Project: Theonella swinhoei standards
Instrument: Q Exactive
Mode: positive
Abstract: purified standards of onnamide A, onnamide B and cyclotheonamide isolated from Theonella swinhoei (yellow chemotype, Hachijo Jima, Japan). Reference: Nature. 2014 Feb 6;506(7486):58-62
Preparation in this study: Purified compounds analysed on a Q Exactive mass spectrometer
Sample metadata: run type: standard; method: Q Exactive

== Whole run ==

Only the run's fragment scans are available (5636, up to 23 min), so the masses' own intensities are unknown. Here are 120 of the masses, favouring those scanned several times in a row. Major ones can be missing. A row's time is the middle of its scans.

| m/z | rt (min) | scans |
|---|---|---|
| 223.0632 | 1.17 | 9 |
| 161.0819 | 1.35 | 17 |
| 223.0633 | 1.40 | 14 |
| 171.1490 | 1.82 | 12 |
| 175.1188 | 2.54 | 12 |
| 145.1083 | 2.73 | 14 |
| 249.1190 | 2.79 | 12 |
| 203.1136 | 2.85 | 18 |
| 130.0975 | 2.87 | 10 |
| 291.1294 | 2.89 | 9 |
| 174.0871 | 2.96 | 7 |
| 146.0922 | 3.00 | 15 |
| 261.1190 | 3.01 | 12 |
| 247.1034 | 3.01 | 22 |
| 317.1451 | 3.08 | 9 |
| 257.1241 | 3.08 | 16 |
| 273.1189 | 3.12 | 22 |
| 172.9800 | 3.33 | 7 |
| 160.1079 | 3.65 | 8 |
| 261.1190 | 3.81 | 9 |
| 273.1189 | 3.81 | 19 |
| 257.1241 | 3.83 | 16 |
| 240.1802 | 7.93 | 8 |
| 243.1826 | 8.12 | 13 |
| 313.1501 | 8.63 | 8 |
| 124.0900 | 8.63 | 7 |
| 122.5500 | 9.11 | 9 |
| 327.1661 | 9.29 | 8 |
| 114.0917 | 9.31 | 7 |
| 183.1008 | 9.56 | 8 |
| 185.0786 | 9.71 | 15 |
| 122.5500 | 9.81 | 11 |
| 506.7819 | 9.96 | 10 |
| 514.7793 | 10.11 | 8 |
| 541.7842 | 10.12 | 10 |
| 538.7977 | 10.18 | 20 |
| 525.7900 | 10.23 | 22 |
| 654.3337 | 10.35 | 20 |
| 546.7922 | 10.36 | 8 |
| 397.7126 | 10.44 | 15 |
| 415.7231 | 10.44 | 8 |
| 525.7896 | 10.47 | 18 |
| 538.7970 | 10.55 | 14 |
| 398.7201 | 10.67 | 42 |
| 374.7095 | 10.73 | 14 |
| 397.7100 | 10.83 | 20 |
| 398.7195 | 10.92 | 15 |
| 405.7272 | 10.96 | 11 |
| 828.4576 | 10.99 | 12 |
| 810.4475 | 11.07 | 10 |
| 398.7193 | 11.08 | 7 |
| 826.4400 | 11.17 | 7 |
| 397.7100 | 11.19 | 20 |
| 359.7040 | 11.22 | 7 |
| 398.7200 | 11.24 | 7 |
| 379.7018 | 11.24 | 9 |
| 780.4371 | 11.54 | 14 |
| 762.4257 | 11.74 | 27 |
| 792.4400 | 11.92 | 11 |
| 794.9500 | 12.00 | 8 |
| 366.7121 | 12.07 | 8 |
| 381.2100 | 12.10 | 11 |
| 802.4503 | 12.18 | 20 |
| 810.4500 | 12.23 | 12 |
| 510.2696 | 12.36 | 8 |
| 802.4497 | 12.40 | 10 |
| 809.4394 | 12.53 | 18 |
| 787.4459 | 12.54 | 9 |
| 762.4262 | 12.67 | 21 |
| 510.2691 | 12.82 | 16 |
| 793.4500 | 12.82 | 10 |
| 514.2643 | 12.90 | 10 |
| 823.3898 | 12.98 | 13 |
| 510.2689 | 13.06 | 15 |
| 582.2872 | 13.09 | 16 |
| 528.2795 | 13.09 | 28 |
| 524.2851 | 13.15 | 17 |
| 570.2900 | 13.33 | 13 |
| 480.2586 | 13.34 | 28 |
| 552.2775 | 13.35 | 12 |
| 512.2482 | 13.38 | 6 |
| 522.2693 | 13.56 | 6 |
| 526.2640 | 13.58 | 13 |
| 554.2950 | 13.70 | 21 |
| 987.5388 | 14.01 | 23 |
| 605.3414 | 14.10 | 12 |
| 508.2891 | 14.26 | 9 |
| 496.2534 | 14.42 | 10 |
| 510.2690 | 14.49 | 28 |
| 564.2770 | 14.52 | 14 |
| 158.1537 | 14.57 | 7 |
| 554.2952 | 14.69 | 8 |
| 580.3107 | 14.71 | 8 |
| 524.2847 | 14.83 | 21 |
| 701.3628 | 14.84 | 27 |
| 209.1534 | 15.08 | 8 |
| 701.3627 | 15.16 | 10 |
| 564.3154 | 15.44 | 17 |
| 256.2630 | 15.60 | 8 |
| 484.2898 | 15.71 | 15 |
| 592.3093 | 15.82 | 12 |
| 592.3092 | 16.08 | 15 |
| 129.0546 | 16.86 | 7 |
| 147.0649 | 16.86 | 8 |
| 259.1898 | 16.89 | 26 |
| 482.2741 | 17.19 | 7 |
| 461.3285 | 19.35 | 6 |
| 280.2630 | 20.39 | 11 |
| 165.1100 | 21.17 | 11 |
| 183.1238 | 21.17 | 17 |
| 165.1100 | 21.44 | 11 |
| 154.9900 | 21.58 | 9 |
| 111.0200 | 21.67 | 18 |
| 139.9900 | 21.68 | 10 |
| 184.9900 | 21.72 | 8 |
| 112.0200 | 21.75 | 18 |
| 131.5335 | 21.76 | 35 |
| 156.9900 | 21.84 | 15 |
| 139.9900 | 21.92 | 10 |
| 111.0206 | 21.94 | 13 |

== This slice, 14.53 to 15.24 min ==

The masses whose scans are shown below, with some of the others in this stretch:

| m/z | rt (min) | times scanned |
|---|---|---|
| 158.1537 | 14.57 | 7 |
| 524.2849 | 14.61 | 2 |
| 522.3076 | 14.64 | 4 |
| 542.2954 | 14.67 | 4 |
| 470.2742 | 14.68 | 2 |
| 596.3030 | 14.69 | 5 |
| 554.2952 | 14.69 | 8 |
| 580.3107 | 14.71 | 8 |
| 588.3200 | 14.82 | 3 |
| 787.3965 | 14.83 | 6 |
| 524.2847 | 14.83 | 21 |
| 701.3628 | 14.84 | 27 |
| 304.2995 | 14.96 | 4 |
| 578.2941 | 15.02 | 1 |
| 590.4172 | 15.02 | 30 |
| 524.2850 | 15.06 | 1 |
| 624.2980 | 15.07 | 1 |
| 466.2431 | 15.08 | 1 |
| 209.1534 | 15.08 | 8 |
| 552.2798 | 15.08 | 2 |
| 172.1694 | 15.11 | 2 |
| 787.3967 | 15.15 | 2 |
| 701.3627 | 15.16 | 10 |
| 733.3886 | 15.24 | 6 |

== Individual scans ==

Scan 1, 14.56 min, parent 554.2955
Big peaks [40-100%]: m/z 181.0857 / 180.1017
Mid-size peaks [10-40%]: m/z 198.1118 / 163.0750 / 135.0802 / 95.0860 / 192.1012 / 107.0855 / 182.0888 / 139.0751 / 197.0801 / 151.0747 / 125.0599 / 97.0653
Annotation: Tentative composition C28H44NO10+. Estimated probability 0.79.
Peaks:
- m/z 95.0860 C7H11+
- m/z 97.0653 C6H9O+
- m/z 107.0855 C8H11+
- m/z 125.0599 C7H9O2+
- m/z 135.0802 C9H11O+
- m/z 139.0751 C8H11O2+
- m/z 163.0750 C10H11O2+
- m/z 180.1017 C10H14NO2+
- m/z 181.0857 C10H13O3+
Possible structures for C28H43NO10 [M+H]+ (probability):
- C=C1CC(OC)(C(O)C(=O)NC2OCOC3C2OC(CC2CC(C)=CC(=O)O2)C(C)(C)C3OC)OC(C)C1C (in silico) (0.12)
- C=C1CC(OC)(C(O)C(=O)NC2OCOC3C2OC(CC=CC=CC(=O)OC)C(C)(C)C3OC)OC(C)C1C (in silico) (0.03)
- not listed (0.85)

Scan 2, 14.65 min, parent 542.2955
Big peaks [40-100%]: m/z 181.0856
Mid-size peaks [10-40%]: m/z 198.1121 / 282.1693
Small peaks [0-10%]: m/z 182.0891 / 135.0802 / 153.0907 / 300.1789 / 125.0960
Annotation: Tentative composition C27H44NO10+. Another ion of the same compound would help confirm this. Estimated probability 0.78.
Peaks:
- m/z 125.0960 C8H13O+
- m/z 135.0802 C9H11O+
- m/z 153.0907 C9H13O2+
- m/z 181.0856 C10H13O3+
- m/z 198.1121 C10H16NO3+

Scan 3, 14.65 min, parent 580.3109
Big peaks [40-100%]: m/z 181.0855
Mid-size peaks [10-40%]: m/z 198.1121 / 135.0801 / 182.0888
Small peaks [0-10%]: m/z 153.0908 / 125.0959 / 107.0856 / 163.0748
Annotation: The ion is C30H46NO10+. Estimated probability 0.96.
Peaks:
- m/z 107.0856 C8H11+
- m/z 125.0959 C8H13O+
- m/z 135.0801 C9H11O+
- m/z 153.0908 C9H13O2+
- m/z 163.0748 C10H11O2+
- m/z 181.0855 C10H13O3+
- m/z 198.1121 C10H16NO3+
Possible structures (probability):
- C=C1CC(OC)(C(O)C(=O)NC2OCOC3CC(C)(C)C(CC(O)C=CCC=CC=CC(=O)O)OC32)OC(C)C1C as [M+H]+ (0.30)
- C=C1CC(OC)(C(O)C(=O)NC2OCOC3CC4(CC4)C(CC(O)CCCC=CC=CC(=O)O)OC32)OC(C)C1C as [M+H]+ (in silico) (0.09)
- C=C1CC(O)(C(O)C(=O)NC2OCOC3C2OC(CC(O)CCCC=CC=CC(=O)O)C(C)(C)C3OC)OC(C)C1C as [M+H-H2O]+ (0.06)
- not listed (0.55)

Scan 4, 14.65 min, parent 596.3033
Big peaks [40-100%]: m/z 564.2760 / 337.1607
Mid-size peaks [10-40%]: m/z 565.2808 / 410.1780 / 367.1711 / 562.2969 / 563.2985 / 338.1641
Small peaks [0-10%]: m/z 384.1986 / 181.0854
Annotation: The ion is C28H47NNaO11+.

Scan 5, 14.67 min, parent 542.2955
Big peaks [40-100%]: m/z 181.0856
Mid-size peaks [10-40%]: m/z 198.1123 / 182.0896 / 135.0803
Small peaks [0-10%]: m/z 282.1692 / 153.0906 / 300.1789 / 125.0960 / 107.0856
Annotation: Tentative composition C27H44NO10+. Another ion of the same compound would help confirm this. Estimated probability 0.76.
Peaks:
- m/z 107.0856 C8H11+
- m/z 125.0960 C8H13O+
- m/z 135.0803 C9H11O+
- m/z 153.0906 C9H13O2+
- m/z 181.0856 C10H13O3+
- m/z 198.1123 C10H16NO3+

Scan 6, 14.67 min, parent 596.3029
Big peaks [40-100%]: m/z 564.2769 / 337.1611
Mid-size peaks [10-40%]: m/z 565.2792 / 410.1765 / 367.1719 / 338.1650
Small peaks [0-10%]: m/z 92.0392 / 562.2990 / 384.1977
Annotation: Tentatively C=C1CC(OC)(C(O)C(=O)NC2OCOC3C2OC(CC(O)CCCC(=O)OC)C(C)(C)C3OC)OC(C)C1C or a related isomer (C28H47NO11, [M+Na]+). Estimated probability 0.52. Class: Pyranodioxins.
Peaks:
- m/z 564.2769 C27H43NNaO10+
Possible structures for C28H47NO11 [M+Na]+ (probability):
- C=C1CC(OC)(C(O)C(=O)NC2OCOC3C2OC(CC(O)CCCC(=O)OC)C(C)(C)C3OC)OC(C)C1C (0.31)
- C=C1CC(OC)(C(O)C(=O)NC2OCOC3C2OC(CC(COC(=O)CC)OC)C(C)(C)C3OC)OC(C)C1C (in silico) (0.06)
- not listed (0.63)

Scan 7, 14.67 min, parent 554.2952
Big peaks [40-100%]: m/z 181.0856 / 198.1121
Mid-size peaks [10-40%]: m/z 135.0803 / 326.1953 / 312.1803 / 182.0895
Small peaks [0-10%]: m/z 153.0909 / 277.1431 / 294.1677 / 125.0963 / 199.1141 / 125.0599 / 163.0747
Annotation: Tentative composition C28H44NO10+. Estimated probability 0.79.
Peaks:
- m/z 125.0599 C7H9O2+
- m/z 125.0963 C8H13O+
- m/z 135.0803 C9H11O+
- m/z 153.0909 C9H13O2+
- m/z 181.0856 C10H13O3+
- m/z 198.1121 C10H16NO3+
- m/z 277.1431 C16H21O4+
- m/z 312.1803 C16H26NO5+
Possible structures for C28H43NO10 [M+H]+ (probability):
- C=C1CC(OC)(C(O)C(=O)NC2OCOC3C2OC(CC2CC(C)=CC(=O)O2)C(C)(C)C3OC)OC(C)C1C (in silico) (0.12)
- C=C1CC(OC)(C(O)C(=O)NC2OCOC3C2OC(CC=CC=CC(=O)OC)C(C)(C)C3OC)OC(C)C1C (in silico) (0.03)
- not listed (0.85)

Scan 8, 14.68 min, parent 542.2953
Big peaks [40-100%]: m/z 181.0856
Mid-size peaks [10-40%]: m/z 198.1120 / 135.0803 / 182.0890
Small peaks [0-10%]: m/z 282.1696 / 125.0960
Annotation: Tentative composition C27H44NO10+. Another ion of the same compound would help confirm this. Estimated probability 0.84.
Peaks:
- m/z 125.0960 C8H13O+
- m/z 135.0803 C9H11O+
- m/z 181.0856 C10H13O3+
- m/z 198.1120 C10H16NO3+
- m/z 282.1696 C15H24NO4+

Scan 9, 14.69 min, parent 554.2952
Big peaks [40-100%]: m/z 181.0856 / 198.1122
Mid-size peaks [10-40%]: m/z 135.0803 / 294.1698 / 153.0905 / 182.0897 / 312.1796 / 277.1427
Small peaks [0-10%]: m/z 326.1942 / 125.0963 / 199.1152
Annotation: Tentative composition C28H44NO10+. Estimated probability 0.79.
Peaks:
- m/z 125.0963 C8H13O+
- m/z 135.0803 C9H11O+
- m/z 153.0905 C9H13O2+
- m/z 181.0856 C10H13O3+
- m/z 198.1122 C10H16NO3+
- m/z 294.1698 C16H24NO4+
Possible structures for C28H43NO10 [M+H]+ (probability):
- C=C1CC(OC)(C(O)C(=O)NC2OCOC3C2OC(CC2CC(C)=CC(=O)O2)C(C)(C)C3OC)OC(C)C1C (in silico) (0.12)
- C=C1CC(OC)(C(O)C(=O)NC2OCOC3C2OC(CC=CC=CC(=O)OC)C(C)(C)C3OC)OC(C)C1C (in silico) (0.03)
- not listed (0.85)

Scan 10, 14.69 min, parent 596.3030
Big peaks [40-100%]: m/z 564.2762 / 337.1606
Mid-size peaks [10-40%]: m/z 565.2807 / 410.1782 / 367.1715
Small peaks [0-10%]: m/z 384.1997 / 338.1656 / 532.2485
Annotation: The ion is C28H47NNaO11+.

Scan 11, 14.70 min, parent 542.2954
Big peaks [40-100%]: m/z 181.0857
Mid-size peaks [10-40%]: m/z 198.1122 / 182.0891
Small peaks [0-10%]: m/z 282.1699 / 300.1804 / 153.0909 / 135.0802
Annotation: Tentative composition C27H44NO10+. Another ion of the same compound would help confirm this. Estimated probability 0.79.
Peaks:
- m/z 135.0802 C9H11O+
- m/z 153.0909 C9H13O2+
- m/z 181.0857 C10H13O3+
- m/z 198.1122 C10H16NO3+
- m/z 282.1699 C15H24NO4+
- m/z 300.1804 C15H26NO5+

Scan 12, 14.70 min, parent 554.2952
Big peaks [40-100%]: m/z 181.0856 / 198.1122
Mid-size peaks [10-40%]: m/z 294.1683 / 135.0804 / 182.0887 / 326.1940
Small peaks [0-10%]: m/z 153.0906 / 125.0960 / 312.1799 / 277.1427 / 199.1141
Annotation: Tentative composition C28H44NO10+. Estimated probability 0.79.
Peaks:
- m/z 125.0960 C8H13O+
- m/z 135.0804 C9H11O+
- m/z 153.0906 C9H13O2+
- m/z 181.0856 C10H13O3+
- m/z 198.1122 C10H16NO3+
- m/z 312.1799 C16H26NO5+
Possible structures for C28H43NO10 [M+H]+ (probability):
- C=C1CC(OC)(C(O)C(=O)NC2OCOC3C2OC(CC2CC(C)=CC(=O)O2)C(C)(C)C3OC)OC(C)C1C (in silico) (0.12)
- C=C1CC(OC)(C(O)C(=O)NC2OCOC3C2OC(CC=CC=CC(=O)OC)C(C)(C)C3OC)OC(C)C1C (in silico) (0.03)
- not listed (0.85)

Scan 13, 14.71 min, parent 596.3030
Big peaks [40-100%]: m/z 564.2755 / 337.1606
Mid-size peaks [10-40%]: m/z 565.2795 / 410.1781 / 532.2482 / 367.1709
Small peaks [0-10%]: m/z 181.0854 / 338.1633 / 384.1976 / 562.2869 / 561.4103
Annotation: The ion is C28H47NNaO11+.

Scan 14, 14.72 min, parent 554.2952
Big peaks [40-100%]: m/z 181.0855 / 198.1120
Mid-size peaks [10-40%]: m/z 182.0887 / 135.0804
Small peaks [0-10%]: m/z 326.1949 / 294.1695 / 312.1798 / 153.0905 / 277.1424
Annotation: Tentative composition C28H44NO10+. Estimated probability 0.79.
Peaks:
- m/z 135.0804 C9H11O+
- m/z 153.0905 C9H13O2+
- m/z 181.0855 C10H13O3+
- m/z 294.1695 C16H24NO4+

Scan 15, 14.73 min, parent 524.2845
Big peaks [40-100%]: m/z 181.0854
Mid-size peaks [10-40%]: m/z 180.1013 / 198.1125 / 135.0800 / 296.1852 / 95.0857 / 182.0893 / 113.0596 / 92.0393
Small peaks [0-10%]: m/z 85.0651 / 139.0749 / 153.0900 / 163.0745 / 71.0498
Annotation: Fragments with one fitting formula: 95.0857 C7H11+, 85.0651 C5H9O+, 71.0498 C4H7O+.

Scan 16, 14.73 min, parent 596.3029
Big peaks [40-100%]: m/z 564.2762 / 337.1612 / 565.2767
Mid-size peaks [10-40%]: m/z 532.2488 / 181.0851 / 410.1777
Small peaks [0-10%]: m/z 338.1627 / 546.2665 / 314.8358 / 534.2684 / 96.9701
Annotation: The ion is C28H47NNaO11+.

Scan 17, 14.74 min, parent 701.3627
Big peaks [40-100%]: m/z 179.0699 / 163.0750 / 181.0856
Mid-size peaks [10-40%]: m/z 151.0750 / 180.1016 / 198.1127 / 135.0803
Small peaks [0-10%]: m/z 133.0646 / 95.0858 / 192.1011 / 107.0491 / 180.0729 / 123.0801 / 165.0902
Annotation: Fragments with one fitting formula: 95.0858 C7H11+.

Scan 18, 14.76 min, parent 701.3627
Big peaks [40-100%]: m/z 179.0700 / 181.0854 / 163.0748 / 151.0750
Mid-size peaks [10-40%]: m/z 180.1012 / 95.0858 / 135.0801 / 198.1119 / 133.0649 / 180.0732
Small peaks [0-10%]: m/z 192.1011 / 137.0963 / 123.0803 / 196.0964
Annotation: Fragments with one fitting formula: 137.0963 C9H13O+, 95.0858 C7H11+.

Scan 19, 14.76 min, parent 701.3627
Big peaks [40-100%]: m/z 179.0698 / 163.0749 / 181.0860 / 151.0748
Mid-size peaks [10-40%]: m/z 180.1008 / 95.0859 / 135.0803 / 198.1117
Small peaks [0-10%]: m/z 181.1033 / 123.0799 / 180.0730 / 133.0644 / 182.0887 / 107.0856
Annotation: Fragments with one fitting formula: 95.0859 C7H11+.

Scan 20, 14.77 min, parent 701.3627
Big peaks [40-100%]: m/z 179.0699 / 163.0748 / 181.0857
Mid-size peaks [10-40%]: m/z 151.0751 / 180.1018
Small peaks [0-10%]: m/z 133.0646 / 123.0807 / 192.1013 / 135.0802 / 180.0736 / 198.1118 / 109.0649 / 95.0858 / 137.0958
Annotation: Fragments with one fitting formula: 123.0807 C8H11O+.

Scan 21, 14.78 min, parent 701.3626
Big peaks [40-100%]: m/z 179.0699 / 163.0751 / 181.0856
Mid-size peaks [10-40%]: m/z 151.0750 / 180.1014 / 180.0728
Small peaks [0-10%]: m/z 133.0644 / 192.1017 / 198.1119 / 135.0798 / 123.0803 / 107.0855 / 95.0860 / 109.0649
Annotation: Fragments with one fitting formula: 107.0855 C8H11+, 95.0860 C7H11+.

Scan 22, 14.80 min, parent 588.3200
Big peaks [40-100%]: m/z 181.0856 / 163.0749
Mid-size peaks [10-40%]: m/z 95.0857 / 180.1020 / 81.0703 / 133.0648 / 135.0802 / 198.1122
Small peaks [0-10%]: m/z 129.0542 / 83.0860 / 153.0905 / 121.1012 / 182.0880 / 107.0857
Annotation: Fragments with one fitting formula: 121.1012 C9H13+, 107.0857 C8H11+, 95.0857 C7H11+, 83.0860 C6H11+, 81.0703 C6H9+.

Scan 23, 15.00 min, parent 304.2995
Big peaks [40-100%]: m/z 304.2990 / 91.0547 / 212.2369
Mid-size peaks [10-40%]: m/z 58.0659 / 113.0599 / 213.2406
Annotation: [M]+ of C21H38N: Benzododecinium, CCCCCCCCCCCC[N+](C)(C)Cc1ccccc1, or an isomer much like it. Estimated probability 0.95. Class: Benzene and substituted derivatives.
Peaks:
- m/z 58.0659 C3H8N+
- m/z 91.0547 C7H7+
- m/z 212.2369 C14H30N+
- m/z 304.2990 C21H38N+ precursor

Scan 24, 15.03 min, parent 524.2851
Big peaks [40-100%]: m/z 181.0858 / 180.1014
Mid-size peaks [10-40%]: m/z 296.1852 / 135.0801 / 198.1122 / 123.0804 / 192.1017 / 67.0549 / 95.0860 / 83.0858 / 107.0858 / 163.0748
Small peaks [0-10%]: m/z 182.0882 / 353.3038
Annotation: The ion is C27H42NO9+. Estimated probability 0.92.
Peaks:
- m/z 67.0549 C5H7+
- m/z 83.0858 C6H11+
- m/z 95.0860 C7H11+
- m/z 107.0858 C8H11+
- m/z 123.0804 C8H11O+
- m/z 135.0801 C9H11O+
- m/z 181.0858 C10H13O3+
- m/z 192.1017 C11H14NO2+
- m/z 198.1122 C10H16NO3+
- m/z 296.1852 C16H26NO4+

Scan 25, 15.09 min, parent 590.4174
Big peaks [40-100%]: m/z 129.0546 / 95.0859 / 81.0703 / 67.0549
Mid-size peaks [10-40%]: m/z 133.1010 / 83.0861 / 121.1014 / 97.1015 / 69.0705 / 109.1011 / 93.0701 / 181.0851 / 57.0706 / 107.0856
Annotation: Ion C31H61NO7P+, likely [M+H]+ of C31H60NO7P; structure open. Estimated probability 0.87.
Peaks:
- m/z 57.0706 C4H9+
- m/z 67.0549 C5H7+
- m/z 69.0705 C5H9+
- m/z 81.0703 C6H9+
- m/z 83.0861 C6H11+
- m/z 93.0701 C7H9+
- m/z 95.0859 C7H11+
- m/z 97.1015 C7H13+
- m/z 107.0856 C8H11+
- m/z 109.1011 C8H13+
- m/z 121.1014 C9H13+
- m/z 129.0546 C6H9O3+
- m/z 133.1010 C10H13+

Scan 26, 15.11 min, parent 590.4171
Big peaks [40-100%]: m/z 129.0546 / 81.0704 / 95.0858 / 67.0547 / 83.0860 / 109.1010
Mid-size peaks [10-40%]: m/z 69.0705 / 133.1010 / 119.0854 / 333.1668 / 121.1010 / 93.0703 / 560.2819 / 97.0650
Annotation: Tentatively the lipid LPE 26:2 (C31H60NO7P, [M+H]+). Estimated probability 0.79.
Peaks:
- m/z 67.0547 C5H7+
- m/z 69.0705 C5H9+
- m/z 81.0704 C6H9+
- m/z 83.0860 C6H11+
- m/z 93.0703 C7H9+
- m/z 95.0858 C7H11+
- m/z 97.0650 C6H9O+
- m/z 109.1010 C8H13+
- m/z 119.0854 C9H11+
- m/z 121.1010 C9H13+
- m/z 129.0546 C6H9O3+
- m/z 133.1010 C10H13+

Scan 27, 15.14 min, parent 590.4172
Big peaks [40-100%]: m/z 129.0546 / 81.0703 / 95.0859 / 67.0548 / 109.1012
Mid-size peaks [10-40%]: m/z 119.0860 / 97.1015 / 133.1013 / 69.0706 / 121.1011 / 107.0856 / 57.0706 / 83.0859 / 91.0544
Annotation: Ion C31H61NO7P+, likely [M+H]+ of C31H60NO7P; structure open. Estimated probability 0.88. Class: Glycerophospholipids.
Peaks:
- m/z 57.0706 C4H9+
- m/z 67.0548 C5H7+
- m/z 69.0706 C5H9+
- m/z 81.0703 C6H9+
- m/z 83.0859 C6H11+
- m/z 91.0544 C7H7+
- m/z 95.0859 C7H11+
- m/z 97.1015 C7H13+
- m/z 107.0856 C8H11+
- m/z 109.1012 C8H13+
- m/z 119.0860 C9H11+
- m/z 121.1011 C9H13+
- m/z 129.0546 C6H9O3+
- m/z 133.1013 C10H13+

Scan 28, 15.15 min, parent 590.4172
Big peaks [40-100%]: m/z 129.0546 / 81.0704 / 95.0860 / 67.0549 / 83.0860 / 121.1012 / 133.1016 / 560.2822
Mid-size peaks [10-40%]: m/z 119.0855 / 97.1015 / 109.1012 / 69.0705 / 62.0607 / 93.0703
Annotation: Tentatively the lipid LPE 26:2 (C31H60NO7P, [M+H]+). Estimated probability 0.79.
Peaks:
- m/z 62.0607 C2H8NO+
- m/z 67.0549 C5H7+
- m/z 69.0705 C5H9+
- m/z 81.0704 C6H9+
- m/z 83.0860 C6H11+
- m/z 93.0703 C7H9+
- m/z 95.0860 C7H11+
- m/z 97.1015 C7H13+
- m/z 109.1012 C8H13+
- m/z 119.0855 C9H11+
- m/z 121.1012 C9H13+
- m/z 129.0546 C6H9O3+
- m/z 133.1016 C10H13+

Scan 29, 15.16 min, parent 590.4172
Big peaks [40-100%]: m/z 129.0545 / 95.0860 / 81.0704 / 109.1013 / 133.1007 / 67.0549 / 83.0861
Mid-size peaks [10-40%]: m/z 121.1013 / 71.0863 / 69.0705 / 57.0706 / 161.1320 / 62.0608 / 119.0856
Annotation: Ion C31H61NO7P+, likely [M+H]+ of C31H60NO7P; structure open. Estimated probability 0.88.
Peaks:
- m/z 57.0706 C4H9+
- m/z 62.0608 C2H8NO+
- m/z 67.0549 C5H7+
- m/z 69.0705 C5H9+
- m/z 71.0863 C5H11+
- m/z 81.0704 C6H9+
- m/z 83.0861 C6H11+
- m/z 95.0860 C7H11+
- m/z 109.1013 C8H13+
- m/z 119.0856 C9H11+
- m/z 121.1013 C9H13+
- m/z 129.0545 C6H9O3+
- m/z 133.1007 C10H13+
- m/z 161.1320 C12H17+

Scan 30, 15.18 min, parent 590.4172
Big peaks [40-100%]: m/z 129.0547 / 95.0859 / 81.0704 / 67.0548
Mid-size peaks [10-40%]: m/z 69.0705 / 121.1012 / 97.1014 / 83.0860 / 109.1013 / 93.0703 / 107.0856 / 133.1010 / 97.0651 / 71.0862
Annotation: Ion C31H61NO7P+, likely [M+H]+ of C31H60NO7P; structure open. Estimated probability 0.86. Class: Glycerophospholipids.
Peaks:
- m/z 67.0548 C5H7+
- m/z 69.0705 C5H9+
- m/z 71.0862 C5H11+
- m/z 81.0704 C6H9+
- m/z 83.0860 C6H11+
- m/z 93.0703 C7H9+
- m/z 95.0859 C7H11+
- m/z 97.0651 C6H9O+
- m/z 97.1014 C7H13+
- m/z 107.0856 C8H11+
- m/z 109.1013 C8H13+
- m/z 121.1012 C9H13+
- m/z 129.0547 C6H9O3+
- m/z 133.1010 C10H13+

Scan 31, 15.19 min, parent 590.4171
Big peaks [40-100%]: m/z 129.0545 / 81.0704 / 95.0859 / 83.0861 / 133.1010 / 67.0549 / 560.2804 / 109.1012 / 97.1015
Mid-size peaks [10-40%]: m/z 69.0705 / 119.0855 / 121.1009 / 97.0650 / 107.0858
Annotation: Tentatively the lipid LPE 26:2 (C31H60NO7P, [M+H]+). Estimated probability 0.79.
Peaks:
- m/z 67.0549 C5H7+
- m/z 69.0705 C5H9+
- m/z 81.0704 C6H9+
- m/z 83.0861 C6H11+
- m/z 95.0859 C7H11+
- m/z 97.0650 C6H9O+
- m/z 97.1015 C7H13+
- m/z 107.0858 C8H11+
- m/z 109.1012 C8H13+
- m/z 119.0855 C9H11+
- m/z 121.1009 C9H13+
- m/z 129.0545 C6H9O3+
- m/z 133.1010 C10H13+

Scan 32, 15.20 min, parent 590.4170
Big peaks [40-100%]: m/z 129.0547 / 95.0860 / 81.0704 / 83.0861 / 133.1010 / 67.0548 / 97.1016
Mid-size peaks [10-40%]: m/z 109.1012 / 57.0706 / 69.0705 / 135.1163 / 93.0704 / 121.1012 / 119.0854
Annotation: Ion C31H61NO7P+, likely [M+H]+ of C31H60NO7P; structure open. Estimated probability 0.88.
Peaks:
- m/z 57.0706 C4H9+
- m/z 67.0548 C5H7+
- m/z 69.0705 C5H9+
- m/z 81.0704 C6H9+
- m/z 83.0861 C6H11+
- m/z 93.0704 C7H9+
- m/z 95.0860 C7H11+
- m/z 97.1016 C7H13+
- m/z 109.1012 C8H13+
- m/z 119.0854 C9H11+
- m/z 121.1012 C9H13+
- m/z 129.0547 C6H9O3+
- m/z 133.1010 C10H13+
- m/z 135.1163 C10H15+

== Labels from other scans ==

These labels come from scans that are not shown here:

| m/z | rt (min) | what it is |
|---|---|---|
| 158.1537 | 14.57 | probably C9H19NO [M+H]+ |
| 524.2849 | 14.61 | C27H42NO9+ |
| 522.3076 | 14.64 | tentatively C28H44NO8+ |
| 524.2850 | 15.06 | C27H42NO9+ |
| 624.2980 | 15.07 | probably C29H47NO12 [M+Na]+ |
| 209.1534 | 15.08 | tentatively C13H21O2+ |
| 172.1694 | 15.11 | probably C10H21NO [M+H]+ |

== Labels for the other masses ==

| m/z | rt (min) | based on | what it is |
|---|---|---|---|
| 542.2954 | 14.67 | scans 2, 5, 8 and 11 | tentatively C27H44NO10+ |
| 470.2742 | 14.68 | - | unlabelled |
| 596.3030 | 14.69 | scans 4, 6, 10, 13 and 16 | tentatively C=C1CC(OC)(C(O)C(=O)NC2OCOC3C2OC(CC(O)CCCC(=O)OC)C(C)(C)C3OC)OC(C)C1C or an isomer, C28H47NO11 [M+Na]+ |
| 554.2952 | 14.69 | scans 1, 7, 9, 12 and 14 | tentatively C28H44NO10+ |
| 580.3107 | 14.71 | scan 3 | C30H46NO10+ |
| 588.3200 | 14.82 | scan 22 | unlabelled |
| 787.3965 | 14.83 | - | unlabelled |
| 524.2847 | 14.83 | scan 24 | C27H42NO9+ |
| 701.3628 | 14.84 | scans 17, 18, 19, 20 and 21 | unlabelled |
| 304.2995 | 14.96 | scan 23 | Benzododecinium or an isomer, C21H38N [M]+, usually a lab contaminant |
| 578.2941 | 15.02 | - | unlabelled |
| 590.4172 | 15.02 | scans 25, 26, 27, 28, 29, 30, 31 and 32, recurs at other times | tentatively LPE 26:2, C31H60NO7P [M+H]+ (perhaps background, or a peak's tail) |
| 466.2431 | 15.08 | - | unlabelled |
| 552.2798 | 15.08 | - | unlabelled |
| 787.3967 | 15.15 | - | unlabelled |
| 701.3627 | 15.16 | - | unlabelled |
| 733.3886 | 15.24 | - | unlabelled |